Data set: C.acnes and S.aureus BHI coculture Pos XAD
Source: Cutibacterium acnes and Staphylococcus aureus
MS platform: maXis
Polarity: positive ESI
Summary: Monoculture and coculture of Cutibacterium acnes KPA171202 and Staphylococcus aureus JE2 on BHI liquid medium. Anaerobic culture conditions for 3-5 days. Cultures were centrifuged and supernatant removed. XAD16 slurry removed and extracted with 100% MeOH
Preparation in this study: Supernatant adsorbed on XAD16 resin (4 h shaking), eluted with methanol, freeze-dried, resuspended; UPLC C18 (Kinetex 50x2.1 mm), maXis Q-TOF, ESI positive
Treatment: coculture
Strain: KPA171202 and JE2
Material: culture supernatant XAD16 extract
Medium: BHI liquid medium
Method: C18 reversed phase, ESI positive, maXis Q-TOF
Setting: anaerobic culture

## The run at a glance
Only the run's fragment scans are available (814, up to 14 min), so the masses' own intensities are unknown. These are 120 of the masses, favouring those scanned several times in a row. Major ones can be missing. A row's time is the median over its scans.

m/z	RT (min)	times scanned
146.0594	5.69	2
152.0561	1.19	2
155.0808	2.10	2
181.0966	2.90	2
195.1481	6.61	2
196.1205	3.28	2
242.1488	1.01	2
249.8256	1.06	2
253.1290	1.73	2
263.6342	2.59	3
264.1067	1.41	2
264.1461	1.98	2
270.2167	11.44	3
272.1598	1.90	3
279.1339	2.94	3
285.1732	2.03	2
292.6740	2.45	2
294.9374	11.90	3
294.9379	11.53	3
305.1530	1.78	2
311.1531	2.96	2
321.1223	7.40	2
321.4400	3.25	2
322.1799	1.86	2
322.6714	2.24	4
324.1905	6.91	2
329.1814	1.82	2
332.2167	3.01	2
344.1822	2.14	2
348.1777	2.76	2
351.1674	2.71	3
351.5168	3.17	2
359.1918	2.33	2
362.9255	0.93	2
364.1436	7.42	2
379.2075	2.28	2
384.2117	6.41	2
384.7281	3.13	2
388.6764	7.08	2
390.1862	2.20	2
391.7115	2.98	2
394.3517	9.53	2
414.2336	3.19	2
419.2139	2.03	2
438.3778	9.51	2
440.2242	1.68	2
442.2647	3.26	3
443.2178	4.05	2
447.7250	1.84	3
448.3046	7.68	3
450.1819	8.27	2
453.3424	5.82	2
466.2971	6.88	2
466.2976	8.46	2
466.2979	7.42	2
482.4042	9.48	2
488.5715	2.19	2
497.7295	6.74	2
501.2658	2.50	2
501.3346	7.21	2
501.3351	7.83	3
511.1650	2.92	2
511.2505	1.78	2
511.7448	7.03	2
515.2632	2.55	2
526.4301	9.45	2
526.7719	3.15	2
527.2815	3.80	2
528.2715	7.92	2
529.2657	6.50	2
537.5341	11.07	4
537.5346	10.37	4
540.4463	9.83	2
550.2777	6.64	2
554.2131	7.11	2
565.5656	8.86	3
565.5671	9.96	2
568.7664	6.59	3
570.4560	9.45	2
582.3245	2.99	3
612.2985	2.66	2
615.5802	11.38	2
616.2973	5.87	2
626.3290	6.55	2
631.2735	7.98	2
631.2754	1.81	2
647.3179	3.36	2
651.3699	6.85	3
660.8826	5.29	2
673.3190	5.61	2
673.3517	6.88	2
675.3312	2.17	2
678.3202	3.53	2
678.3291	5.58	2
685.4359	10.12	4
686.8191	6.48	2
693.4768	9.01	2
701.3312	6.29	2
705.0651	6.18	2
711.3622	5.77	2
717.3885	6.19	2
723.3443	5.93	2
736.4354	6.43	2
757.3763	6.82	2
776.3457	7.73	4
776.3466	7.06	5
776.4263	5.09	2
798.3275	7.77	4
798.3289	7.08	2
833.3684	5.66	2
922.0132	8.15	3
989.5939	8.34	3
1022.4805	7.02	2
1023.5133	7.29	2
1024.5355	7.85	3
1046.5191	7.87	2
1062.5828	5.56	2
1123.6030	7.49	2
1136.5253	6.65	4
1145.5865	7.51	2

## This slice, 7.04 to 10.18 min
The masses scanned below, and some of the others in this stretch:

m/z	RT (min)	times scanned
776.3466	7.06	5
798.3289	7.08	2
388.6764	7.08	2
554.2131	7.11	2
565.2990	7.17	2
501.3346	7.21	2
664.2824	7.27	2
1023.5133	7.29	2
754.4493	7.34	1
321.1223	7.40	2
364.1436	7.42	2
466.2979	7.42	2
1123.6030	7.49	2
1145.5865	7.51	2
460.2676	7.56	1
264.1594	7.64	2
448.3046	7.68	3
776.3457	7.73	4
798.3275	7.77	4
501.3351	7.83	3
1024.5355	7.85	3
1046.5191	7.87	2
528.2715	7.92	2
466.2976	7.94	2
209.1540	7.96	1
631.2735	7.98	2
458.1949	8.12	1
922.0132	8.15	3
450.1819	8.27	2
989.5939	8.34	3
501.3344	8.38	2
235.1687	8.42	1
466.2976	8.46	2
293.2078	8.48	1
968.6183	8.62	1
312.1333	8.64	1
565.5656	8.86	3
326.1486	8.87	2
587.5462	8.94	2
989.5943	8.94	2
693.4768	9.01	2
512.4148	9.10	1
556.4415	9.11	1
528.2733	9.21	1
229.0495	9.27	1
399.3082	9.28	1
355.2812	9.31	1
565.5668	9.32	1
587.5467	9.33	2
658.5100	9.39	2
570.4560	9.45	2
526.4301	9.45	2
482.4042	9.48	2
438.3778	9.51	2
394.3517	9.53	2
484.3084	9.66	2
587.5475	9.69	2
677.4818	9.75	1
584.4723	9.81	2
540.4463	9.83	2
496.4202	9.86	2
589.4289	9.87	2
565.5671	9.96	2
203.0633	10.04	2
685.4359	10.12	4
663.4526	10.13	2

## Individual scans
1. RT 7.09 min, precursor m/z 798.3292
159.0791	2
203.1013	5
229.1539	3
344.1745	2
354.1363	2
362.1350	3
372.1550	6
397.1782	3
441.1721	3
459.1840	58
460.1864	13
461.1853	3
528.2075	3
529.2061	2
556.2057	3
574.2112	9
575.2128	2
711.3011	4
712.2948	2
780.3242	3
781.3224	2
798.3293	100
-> Ion C35H49N7NaO13+, likely [M+Na]+ of C35H49N7O13; structure open. Another ion of the same compound would help confirm this.
Peak formulas, by exact mass: 229.1539 C11H21N2O3+; 798.3293 C35H49N7NaO13+ precursor

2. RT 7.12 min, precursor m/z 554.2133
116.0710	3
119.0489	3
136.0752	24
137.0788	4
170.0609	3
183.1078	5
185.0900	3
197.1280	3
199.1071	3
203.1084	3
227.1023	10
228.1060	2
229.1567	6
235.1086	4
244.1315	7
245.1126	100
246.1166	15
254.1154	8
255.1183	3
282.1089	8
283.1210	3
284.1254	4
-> Tentative composition C28H32N3O9+. This scan alone may not settle the call.
Peak formulas, by exact mass: 136.0752 C8H10NO+; 227.1023 C10H15N2O4+; 244.1315 C15H18NO2+; 245.1126 C10H17N2O5+

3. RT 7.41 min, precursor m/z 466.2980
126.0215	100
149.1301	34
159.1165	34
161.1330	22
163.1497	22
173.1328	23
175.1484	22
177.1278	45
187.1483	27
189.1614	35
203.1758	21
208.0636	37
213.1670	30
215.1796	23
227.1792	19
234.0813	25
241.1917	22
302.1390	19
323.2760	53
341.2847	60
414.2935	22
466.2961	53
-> Taurolithocholic acid, CC(CCC(=O)NCCS(=O)(=O)O)C1CCC2C3CCC4CC(O)CCC4(C)C3CCC12C or a close isomer (C26H45NO5S, [M+H-H2O]+). Likely class: Steroids and steroid derivatives. This scan alone may not settle the call.
Chance of each structure for C26H45NO5S [M+H-H2O]+: Taurolithocholic acid, CC(CCC(=O)NCCS(=O)(=O)O)C1CCC2C3CCC4CC(O)CCC4(C)C3CCC12C: 20%; not listed: 80%
Peak formulas, by exact mass: 126.0215 C2H8NO3S+; 159.1165 C12H15+; 173.1328 C13H17+; 175.1484 C13H19+; 187.1483 C14H19+; 208.0636 C7H14NO4S+; 213.1670 C13H25S+; 215.1796 C16H23+; 227.1792 C17H23+; 323.2760 C21H39S+; 341.2847 C21H41OS+; 466.2961 C26H44NO4S+ precursor

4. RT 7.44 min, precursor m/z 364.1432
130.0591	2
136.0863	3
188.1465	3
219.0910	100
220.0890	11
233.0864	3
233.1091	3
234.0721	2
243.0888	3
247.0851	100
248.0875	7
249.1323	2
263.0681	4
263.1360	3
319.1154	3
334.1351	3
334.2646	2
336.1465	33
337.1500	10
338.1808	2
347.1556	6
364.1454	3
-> Unassigned.

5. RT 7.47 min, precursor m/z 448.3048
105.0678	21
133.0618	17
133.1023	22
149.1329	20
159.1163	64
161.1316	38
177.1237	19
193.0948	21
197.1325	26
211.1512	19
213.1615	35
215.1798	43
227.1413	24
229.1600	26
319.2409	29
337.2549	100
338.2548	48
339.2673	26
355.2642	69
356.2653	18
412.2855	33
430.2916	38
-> Ion formula C26H42NO5+; adduct and structure open. This scan alone may not settle the call.

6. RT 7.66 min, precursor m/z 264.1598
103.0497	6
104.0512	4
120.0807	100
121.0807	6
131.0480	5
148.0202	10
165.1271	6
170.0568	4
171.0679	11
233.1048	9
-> Tentatively 2-(4-methylpentanoylamino)-3-phenylpropanoic acid, CC(C)CCC(=O)NC(Cc1ccccc1)C(=O)O or a related isomer (C15H21NO3, [M+H]+). Likely class: Carboxylic acids and derivatives.
Peak formulas, by exact mass: 120.0807 C8H10N+; 131.0480 C9H7O+; 165.1271 C11H17O+ (loss of C4H5NO2)

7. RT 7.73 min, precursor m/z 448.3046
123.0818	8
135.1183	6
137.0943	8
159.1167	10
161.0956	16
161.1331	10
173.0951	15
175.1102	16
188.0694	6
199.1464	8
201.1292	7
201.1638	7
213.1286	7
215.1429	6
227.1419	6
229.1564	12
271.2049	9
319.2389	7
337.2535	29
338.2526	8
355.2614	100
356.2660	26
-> Ion formula C26H42NO5+; adduct and structure open. Likely class: Steroids and steroid derivatives. This scan alone may not settle the call.
Peak formulas, by exact mass: 159.1167 C12H15+; 161.0956 C11H13O+; 173.0951 C12H13O+; 175.1102 C12H15O+; 188.0694 C11H10NO2+; 199.1464 C15H19+; 201.1638 C15H21+; 215.1429 C15H19O+; 227.1419 C16H19O+; 271.2049 C19H27O+; 355.2614 C24H35O2+ (loss of C2H7NO3)

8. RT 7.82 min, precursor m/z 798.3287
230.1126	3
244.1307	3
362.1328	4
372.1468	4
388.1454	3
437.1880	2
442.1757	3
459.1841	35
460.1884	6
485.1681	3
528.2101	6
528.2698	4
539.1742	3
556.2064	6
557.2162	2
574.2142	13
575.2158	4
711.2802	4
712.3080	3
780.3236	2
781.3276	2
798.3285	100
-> Ion C35H49N7NaO13+, likely [M+Na]+ of C35H49N7O13; structure open. Another ion of the same compound would help confirm this.
Peak formulas, by exact mass: 711.2802 C33H44N4NaO12+ (loss of C2H5N3O); 798.3285 C35H49N7NaO13+ precursor

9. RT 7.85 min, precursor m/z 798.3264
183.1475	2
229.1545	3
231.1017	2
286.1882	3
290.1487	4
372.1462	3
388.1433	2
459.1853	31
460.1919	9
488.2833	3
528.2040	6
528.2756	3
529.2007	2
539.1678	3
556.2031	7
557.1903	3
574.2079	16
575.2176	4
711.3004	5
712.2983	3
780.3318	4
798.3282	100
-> Tentative composition C35H49N7NaO13+. Another ion of the same compound would help confirm this.
Peak formulas, by exact mass: 231.1017 C14H15O3+; 286.1882 C15H25N3NaO+; 290.1487 C15H20N3O3+; 798.3282 C35H49N7NaO13+ precursor

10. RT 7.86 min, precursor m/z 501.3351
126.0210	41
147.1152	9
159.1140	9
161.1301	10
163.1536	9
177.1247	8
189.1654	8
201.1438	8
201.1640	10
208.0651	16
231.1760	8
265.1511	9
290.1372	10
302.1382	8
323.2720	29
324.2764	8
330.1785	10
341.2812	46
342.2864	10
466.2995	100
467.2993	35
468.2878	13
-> Ion formula C26H49N2O5S+; adduct and structure open.

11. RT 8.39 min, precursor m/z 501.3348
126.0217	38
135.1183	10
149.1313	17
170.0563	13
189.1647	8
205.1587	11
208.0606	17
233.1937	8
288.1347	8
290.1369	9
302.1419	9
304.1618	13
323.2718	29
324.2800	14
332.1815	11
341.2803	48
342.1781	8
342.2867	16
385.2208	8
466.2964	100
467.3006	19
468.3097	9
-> [M+NH4]+ of C26H45NO5S; probably Taurolithocholic acid, CC(CCC(=O)NCCS(=O)(=O)O)C1CCC2C3CCC4CC(O)CCC4(C)C3CCC12C or a near isomer. Likely class: Steroids and steroid derivatives.
Chance of each structure for C26H45NO5S [M+NH4]+: Taurolithocholic acid, CC(CCC(=O)NCCS(=O)(=O)O)C1CCC2C3CCC4CC(O)CCC4(C)C3CCC12C: 26%; CC(CCC(=O)NCCS(=O)(=O)O)C1CCC2C3CCC4CC(O)CCC4(C)C3CC(C)C12: 5%; CC(CCC(=O)NCCS(=O)(=O)O)C1CCC2C3CCC4CCCCC4(C)C3CC(O)C12C (in silico): 4%; CC(CCC(=O)NCCS(=O)(=O)O)C1CCC2C3C(O)CC4CCCCC4(C)C3CCC12C: 4%; not listed: 61%
Peak formulas, by exact mass: 126.0217 C2H8NO3S+; 149.1313 C11H17+; 170.0563 C8H10O4+•; 205.1587 C14H21O+; 208.0606 C10H10NO4+; 302.1419 C14H24NO4S+; 323.2718 C24H35+; 324.2800 C24H36+•; 466.2964 C26H44NO4S+ (loss of H2O + NH3)

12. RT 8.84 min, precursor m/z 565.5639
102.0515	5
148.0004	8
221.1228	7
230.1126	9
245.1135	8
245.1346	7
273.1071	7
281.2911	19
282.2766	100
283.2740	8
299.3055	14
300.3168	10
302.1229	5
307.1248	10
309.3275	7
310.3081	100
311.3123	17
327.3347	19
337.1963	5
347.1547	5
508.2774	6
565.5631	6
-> Ion formula C36H73N2O2+; adduct and structure open. This scan alone may not settle the call.

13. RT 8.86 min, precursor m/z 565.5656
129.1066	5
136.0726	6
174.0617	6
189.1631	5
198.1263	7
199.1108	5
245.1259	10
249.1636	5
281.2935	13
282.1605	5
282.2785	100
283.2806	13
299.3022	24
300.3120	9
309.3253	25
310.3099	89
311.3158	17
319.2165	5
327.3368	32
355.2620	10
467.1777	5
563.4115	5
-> [M+H]+ of C36H72N2O2; probably N-[2-(hexadecanoylamino)ethyl]octadecanamide, CCCCCCCCCCCCCCCCCC(=O)NCCNC(=O)CCCCCCCCCCCCCCC or a near isomer.
Peak formulas, by exact mass: 189.1631 C14H21+; 281.2935 C18H37N2+; 282.2785 C18H36NO+; 309.3253 C20H41N2+; 310.3099 C20H40NO+; 327.3368 C20H43N2O+

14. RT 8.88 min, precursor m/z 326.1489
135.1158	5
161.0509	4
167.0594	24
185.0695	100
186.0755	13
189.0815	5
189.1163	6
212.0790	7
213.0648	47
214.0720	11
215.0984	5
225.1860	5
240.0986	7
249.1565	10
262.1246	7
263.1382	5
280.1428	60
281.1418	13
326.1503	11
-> Tentatively CC(C)CC(NC(=O)c1cc2c(cn1)[nH]c1ccccc12)C(=O)O or a related isomer (C18H19N3O3, [M+H]+). Likely class: Carboxylic acids and derivatives.
Peak formulas, by exact mass: 135.1158 C10H15+; 167.0594 C11H7N2+; 185.0695 C11H9N2O+; 213.0648 C12H9N2O2+; 214.0720 C12H10N2O2+•; 280.1428 C17H18N3O+ (loss of CH2O2); 326.1503 C18H20N3O3+ precursor

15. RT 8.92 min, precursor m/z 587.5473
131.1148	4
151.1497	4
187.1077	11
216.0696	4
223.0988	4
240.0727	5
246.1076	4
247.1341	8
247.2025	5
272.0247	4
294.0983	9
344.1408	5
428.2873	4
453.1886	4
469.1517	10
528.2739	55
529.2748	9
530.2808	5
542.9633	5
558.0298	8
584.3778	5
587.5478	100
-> Tentative composition C36H72N2NaO2+. Another ion of the same compound would help confirm this.

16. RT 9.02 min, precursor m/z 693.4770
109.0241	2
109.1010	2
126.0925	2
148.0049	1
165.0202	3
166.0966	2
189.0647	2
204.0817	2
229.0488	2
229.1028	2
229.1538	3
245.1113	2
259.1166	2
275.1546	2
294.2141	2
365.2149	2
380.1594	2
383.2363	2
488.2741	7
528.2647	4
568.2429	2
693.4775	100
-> Low-mass fragments fit 166.0966 C8H12N3O+, 109.1010 C8H13+.

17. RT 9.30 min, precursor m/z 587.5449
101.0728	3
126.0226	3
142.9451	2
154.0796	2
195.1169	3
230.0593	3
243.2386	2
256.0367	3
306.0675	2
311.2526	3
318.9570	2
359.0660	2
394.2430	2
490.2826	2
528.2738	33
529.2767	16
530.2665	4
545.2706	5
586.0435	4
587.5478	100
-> Ion formula C36H72N2NaO2+; adduct and structure open. Another ion of the same compound would help confirm this.

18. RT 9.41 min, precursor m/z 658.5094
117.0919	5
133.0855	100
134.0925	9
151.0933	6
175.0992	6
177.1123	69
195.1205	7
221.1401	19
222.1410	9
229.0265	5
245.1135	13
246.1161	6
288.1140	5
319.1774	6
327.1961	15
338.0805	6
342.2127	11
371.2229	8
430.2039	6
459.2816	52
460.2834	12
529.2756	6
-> Tentative composition C33H72NO11+. This scan alone may not settle the call.
Chance of each structure for C33H68O11 [M+NH4]+: C13-Alcohol-10-ethoxylate, CCCCCCCCCCCCCOCCOCCOCCOCCOCCOCCOCCOCCOCCOCCO: 19%; not listed: 81%
Peak formulas, by exact mass: 133.0855 C6H13O3+; 177.1123 C8H17O4+; 221.1401 C13H19NO2+•

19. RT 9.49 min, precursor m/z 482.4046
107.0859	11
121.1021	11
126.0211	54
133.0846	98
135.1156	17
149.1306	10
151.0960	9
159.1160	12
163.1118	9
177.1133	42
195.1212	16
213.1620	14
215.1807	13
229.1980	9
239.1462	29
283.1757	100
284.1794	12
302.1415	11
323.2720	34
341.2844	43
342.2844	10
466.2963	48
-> Ion formula C25H56NO7+; adduct and structure open. This scan alone may not settle the call.

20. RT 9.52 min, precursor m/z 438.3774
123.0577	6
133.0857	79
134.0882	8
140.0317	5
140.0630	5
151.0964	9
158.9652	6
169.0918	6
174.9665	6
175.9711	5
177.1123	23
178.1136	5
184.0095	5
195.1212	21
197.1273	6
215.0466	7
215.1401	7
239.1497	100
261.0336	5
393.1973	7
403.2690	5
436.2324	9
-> Tentative composition C23H52NO6+. This scan alone may not settle the call.
Chance of each structure for C23H48O6 [M+NH4]+: 2-[2-[2-[2-(2-tridecoxyethoxy)ethoxy]ethoxy]ethoxy]ethanol, CCCCCCCCCCCCCOCCOCCOCCOCCOCCO: 10%; not listed: 90%
Peak formulas, by exact mass: 151.0964 C6H15O4+; 195.1212 C8H19O5+

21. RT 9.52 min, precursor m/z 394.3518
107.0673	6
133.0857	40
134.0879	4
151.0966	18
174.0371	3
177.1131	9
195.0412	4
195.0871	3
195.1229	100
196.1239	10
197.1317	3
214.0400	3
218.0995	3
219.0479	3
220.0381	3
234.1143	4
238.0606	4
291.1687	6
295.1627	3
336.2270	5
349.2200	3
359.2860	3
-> Ion C21H48NO5+, likely [M+NH4]+ of C21H44O5; structure open. This scan alone may not settle the call.
Chance of each structure for C21H44O5 [M+NH4]+: 2-[2-[2-(2-tridecoxyethoxy)ethoxy]ethoxy]ethanol, CCCCCCCCCCCCCOCCOCCOCCOCCO: 27%; not listed: 73%
Peak formulas, by exact mass: 151.0966 C6H15O4+; 195.1229 C8H19O5+

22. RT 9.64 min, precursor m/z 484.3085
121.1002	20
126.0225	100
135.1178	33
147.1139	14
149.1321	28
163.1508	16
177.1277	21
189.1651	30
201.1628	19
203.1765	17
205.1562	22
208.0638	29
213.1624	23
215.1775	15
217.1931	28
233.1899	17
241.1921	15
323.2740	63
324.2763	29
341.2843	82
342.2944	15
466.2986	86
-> Ion formula C26H46NO5S+; adduct and structure open. This scan alone may not settle the call.

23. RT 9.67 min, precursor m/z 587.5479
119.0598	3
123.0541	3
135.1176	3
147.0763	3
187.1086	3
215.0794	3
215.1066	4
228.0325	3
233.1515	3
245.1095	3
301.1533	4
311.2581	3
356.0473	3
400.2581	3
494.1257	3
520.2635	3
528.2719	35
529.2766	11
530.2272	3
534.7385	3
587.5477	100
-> Ion formula C36H72N2NaO2+; adduct and structure open. Another ion of the same compound would help confirm this.

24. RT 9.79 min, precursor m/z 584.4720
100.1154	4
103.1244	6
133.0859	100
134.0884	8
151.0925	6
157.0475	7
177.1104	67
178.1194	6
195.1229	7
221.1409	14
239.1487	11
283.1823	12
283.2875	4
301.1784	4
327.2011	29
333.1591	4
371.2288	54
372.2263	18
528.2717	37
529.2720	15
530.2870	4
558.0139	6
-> Tentative composition C30H66NO9+. This scan alone may not settle the call.

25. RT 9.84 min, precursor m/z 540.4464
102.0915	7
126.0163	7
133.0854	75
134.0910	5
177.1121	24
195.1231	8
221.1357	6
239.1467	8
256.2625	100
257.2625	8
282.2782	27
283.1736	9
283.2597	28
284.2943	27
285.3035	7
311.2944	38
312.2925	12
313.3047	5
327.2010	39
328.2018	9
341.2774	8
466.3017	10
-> Tentative composition C28H62NO8+.
Peak formulas, by exact mass: 256.2625 C16H34NO+; 282.2782 C18H36NO+; 283.1736 C12H27O7+; 284.2943 C18H38NO+; 327.2010 C14H31O8+

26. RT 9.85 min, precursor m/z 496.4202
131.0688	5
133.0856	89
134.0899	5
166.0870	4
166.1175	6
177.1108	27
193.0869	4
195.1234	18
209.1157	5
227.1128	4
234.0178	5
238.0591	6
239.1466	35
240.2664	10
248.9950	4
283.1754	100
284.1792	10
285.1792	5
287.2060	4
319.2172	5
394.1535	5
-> Tentative composition C26H58NO7+. This scan alone may not settle the call.
Chance of each structure for C26H54O7 [M+NH4]+: 3,6,9,12,15,18-Hexaoxadotriacontan-1-ol, CCCCCCCCCCCCCCOCCOCCOCCOCCOCCOCCO: 28%; not listed: 72%
Peak formulas, by exact mass: 209.1157 C12H17O3+; 283.1754 C12H27O7+

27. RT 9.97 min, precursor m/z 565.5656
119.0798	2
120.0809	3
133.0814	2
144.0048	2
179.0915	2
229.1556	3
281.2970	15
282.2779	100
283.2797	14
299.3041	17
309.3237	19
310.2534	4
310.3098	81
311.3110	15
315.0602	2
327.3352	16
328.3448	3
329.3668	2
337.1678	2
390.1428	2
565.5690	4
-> [M+H]+ of C36H72N2O2; probably N-[2-(hexadecanoylamino)ethyl]octadecanamide, CCCCCCCCCCCCCCCCCC(=O)NCCNC(=O)CCCCCCCCCCCCCCC or a near isomer. Likely class: Fatty Acyls. This scan alone may not settle the call.
Peak formulas, by exact mass: 282.2779 C18H36NO+; 299.3041 C18H39N2O+; 310.3098 C20H40NO+; 327.3352 C20H43N2O+; 565.5690 C36H73N2O2+ precursor

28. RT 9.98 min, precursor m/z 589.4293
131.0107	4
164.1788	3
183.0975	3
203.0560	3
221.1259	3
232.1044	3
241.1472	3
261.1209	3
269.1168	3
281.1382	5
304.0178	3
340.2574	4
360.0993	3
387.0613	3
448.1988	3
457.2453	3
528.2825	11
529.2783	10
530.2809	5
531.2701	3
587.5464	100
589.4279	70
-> Tentative composition C30H62NaO9+. Another ion of the same compound would help confirm this.

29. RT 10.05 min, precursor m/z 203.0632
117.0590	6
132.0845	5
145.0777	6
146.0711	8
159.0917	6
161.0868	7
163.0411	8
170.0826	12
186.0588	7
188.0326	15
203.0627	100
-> Tentative composition C11H11N2S+. This scan alone may not settle the call.

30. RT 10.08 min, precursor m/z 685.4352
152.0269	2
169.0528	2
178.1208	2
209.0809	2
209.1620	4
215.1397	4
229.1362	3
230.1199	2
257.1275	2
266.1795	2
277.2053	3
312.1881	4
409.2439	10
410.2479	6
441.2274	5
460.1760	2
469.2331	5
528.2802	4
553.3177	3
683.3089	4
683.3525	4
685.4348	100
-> Ion formula C42H63NaO4P+; adduct and structure open. Another ion of the same compound would help confirm this.

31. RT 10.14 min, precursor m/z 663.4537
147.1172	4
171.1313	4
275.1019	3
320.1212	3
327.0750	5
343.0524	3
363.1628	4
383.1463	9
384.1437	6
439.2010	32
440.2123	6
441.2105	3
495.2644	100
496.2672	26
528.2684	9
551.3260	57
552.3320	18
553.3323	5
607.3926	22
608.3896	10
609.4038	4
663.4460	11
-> Level 2: Tris(2,4-di-tert-butylphenyl)phosphate | C42H63O4P | [M+H]+ | c1(C(C)(C)C)ccc(OP(=O)(Oc2ccc(C(C)(C)C)cc2C(C)(C)C)Oc2ccc(C(C)(C)C)cc2C(C)(C)C)c(C(C)(C)C)c1 No standard was run, so an isomer is possible. Compound class: Organic acids and derivatives / Organic phosphoric acids and derivatives.
Peak formulas, by exact mass: 439.2010 C26H32O4P+; 495.2644 C30H40O4P+; 551.3260 C34H48O4P+; 609.4038 C38H58O4P+ (loss of C4H6); 663.4460 C42H64O4P+ precursor

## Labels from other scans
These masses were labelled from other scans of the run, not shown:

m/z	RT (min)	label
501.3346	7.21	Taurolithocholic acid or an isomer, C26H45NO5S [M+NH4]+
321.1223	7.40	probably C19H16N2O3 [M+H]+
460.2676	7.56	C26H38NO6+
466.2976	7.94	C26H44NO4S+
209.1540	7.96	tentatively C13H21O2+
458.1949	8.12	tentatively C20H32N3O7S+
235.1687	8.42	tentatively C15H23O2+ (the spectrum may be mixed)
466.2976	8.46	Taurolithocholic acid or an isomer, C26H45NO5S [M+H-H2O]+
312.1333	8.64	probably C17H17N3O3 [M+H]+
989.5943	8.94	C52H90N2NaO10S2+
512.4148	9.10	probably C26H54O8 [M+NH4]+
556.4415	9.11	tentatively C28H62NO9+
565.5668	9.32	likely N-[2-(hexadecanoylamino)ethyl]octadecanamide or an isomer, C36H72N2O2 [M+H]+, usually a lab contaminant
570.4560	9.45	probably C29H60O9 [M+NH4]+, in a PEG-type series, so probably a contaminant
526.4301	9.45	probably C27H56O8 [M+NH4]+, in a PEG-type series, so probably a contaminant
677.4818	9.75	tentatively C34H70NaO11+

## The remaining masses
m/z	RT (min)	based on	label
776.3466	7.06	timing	probably [M+H]+ of the molecule that gives 798.3289 (C35H49N7O13)
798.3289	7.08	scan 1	probably C35H49N7O13 [M+Na]+
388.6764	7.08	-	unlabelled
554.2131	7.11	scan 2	tentatively C28H32N3O9+
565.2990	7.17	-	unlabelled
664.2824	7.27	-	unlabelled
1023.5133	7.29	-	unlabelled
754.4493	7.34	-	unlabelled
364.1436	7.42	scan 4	unlabelled
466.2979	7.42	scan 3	likely Taurolithocholic acid or an isomer, C26H45NO5S [M+H-H2O]+
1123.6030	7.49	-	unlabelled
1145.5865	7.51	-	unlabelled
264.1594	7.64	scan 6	tentatively 2-(4-methylpentanoylamino)-3-phenylpropanoic acid or an isomer, C15H21NO3 [M+H]+
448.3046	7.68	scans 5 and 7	probably C26H42NO5+
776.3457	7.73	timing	probably [M+H]+ of the molecule that gives 798.3275 (C35H49N7O13)
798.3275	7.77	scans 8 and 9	probably C35H49N7O13 [M+Na]+
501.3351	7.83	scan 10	probably C26H49N2O5S+
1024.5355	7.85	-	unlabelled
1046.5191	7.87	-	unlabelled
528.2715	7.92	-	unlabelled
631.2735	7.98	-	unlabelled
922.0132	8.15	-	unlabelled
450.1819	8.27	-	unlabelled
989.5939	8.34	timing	probably [2M+Na]+ of the molecule that gives 501.3344 (likely Taurolithocholic acid or an isomer)
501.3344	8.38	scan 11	likely Taurolithocholic acid or an isomer, C26H45NO5S [M+NH4]+
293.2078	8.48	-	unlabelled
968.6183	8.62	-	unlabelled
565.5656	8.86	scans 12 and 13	likely N-[2-(hexadecanoylamino)ethyl]octadecanamide or an isomer, C36H72N2O2 [M+H]+, usually a lab contaminant
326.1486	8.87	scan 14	tentatively CC(C)CC(NC(=O)c1cc2c(cn1)[nH]c1ccccc12)C(=O)O or an isomer, C18H19N3O3 [M+H]+
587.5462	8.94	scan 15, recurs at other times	tentatively C36H72N2NaO2+ (perhaps background, or a peak's tail)
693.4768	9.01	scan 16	unlabelled
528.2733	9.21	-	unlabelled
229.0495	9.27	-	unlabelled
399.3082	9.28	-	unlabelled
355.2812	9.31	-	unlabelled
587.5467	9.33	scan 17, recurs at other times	probably C36H72N2NaO2+ (perhaps background, or a peak's tail)
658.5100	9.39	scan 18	tentatively C33H72NO11+
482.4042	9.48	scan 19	probably C25H56NO7+, in a PEG-type series, so probably a contaminant
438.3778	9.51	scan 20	tentatively C23H52NO6+, in a PEG-type series, so probably a contaminant
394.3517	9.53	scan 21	probably C21H44O5 [M+NH4]+, in a PEG-type series, so probably a contaminant
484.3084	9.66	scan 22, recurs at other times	probably C26H46NO5S+ (perhaps background, or a peak's tail)
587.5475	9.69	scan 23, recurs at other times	probably C36H72N2NaO2+ (perhaps background, or a peak's tail)
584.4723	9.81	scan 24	tentatively C30H66NO9+, in a PEG-type series, so probably a contaminant
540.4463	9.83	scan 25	tentatively C28H62NO8+, in a PEG-type series, so probably a contaminant
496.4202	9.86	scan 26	tentatively C26H58NO7+, in a PEG-type series, so probably a contaminant
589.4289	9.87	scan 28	tentatively C30H62NaO9+
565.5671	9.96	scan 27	likely N-[2-(hexadecanoylamino)ethyl]octadecanamide or an isomer, C36H72N2O2 [M+H]+, usually a lab contaminant
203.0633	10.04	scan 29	tentatively C11H11N2S+
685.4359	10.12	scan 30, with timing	probably [M+Na]+ of the molecule that gives 663.4526 (putatively Tris(2,4-di-tert-butylphenyl)phosphate), usually a lab contaminant
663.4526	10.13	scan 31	putatively Tris(2,4-di-tert-butylphenyl)phosphate, C42H63O4P [M+H]+, usually a lab contaminant

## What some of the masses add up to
- At 7.08 min, 2 masses probably come from one molecule, C35H49N7O13: 798.3289 [M+Na]+ and 776.3466 [M+H]+.
- At 7.77 min, 2 masses probably come from one molecule, C35H49N7O13: 798.3275 [M+Na]+ and 776.3457 [M+H]+.
- At 8.38 min, 2 masses probably come from one molecule, likely Taurolithocholic acid or an isomer (C26H45NO5S): 501.3344 [M+NH4]+ and 989.5939 [2M+Na]+.
- At 10.13 min, 2 masses probably come from one molecule, putatively Tris(2,4-di-tert-butylphenyl)phosphate (C42H63O4P), usually a lab contaminant: 663.4526 [M+H]+ and 685.4359 [M+Na]+.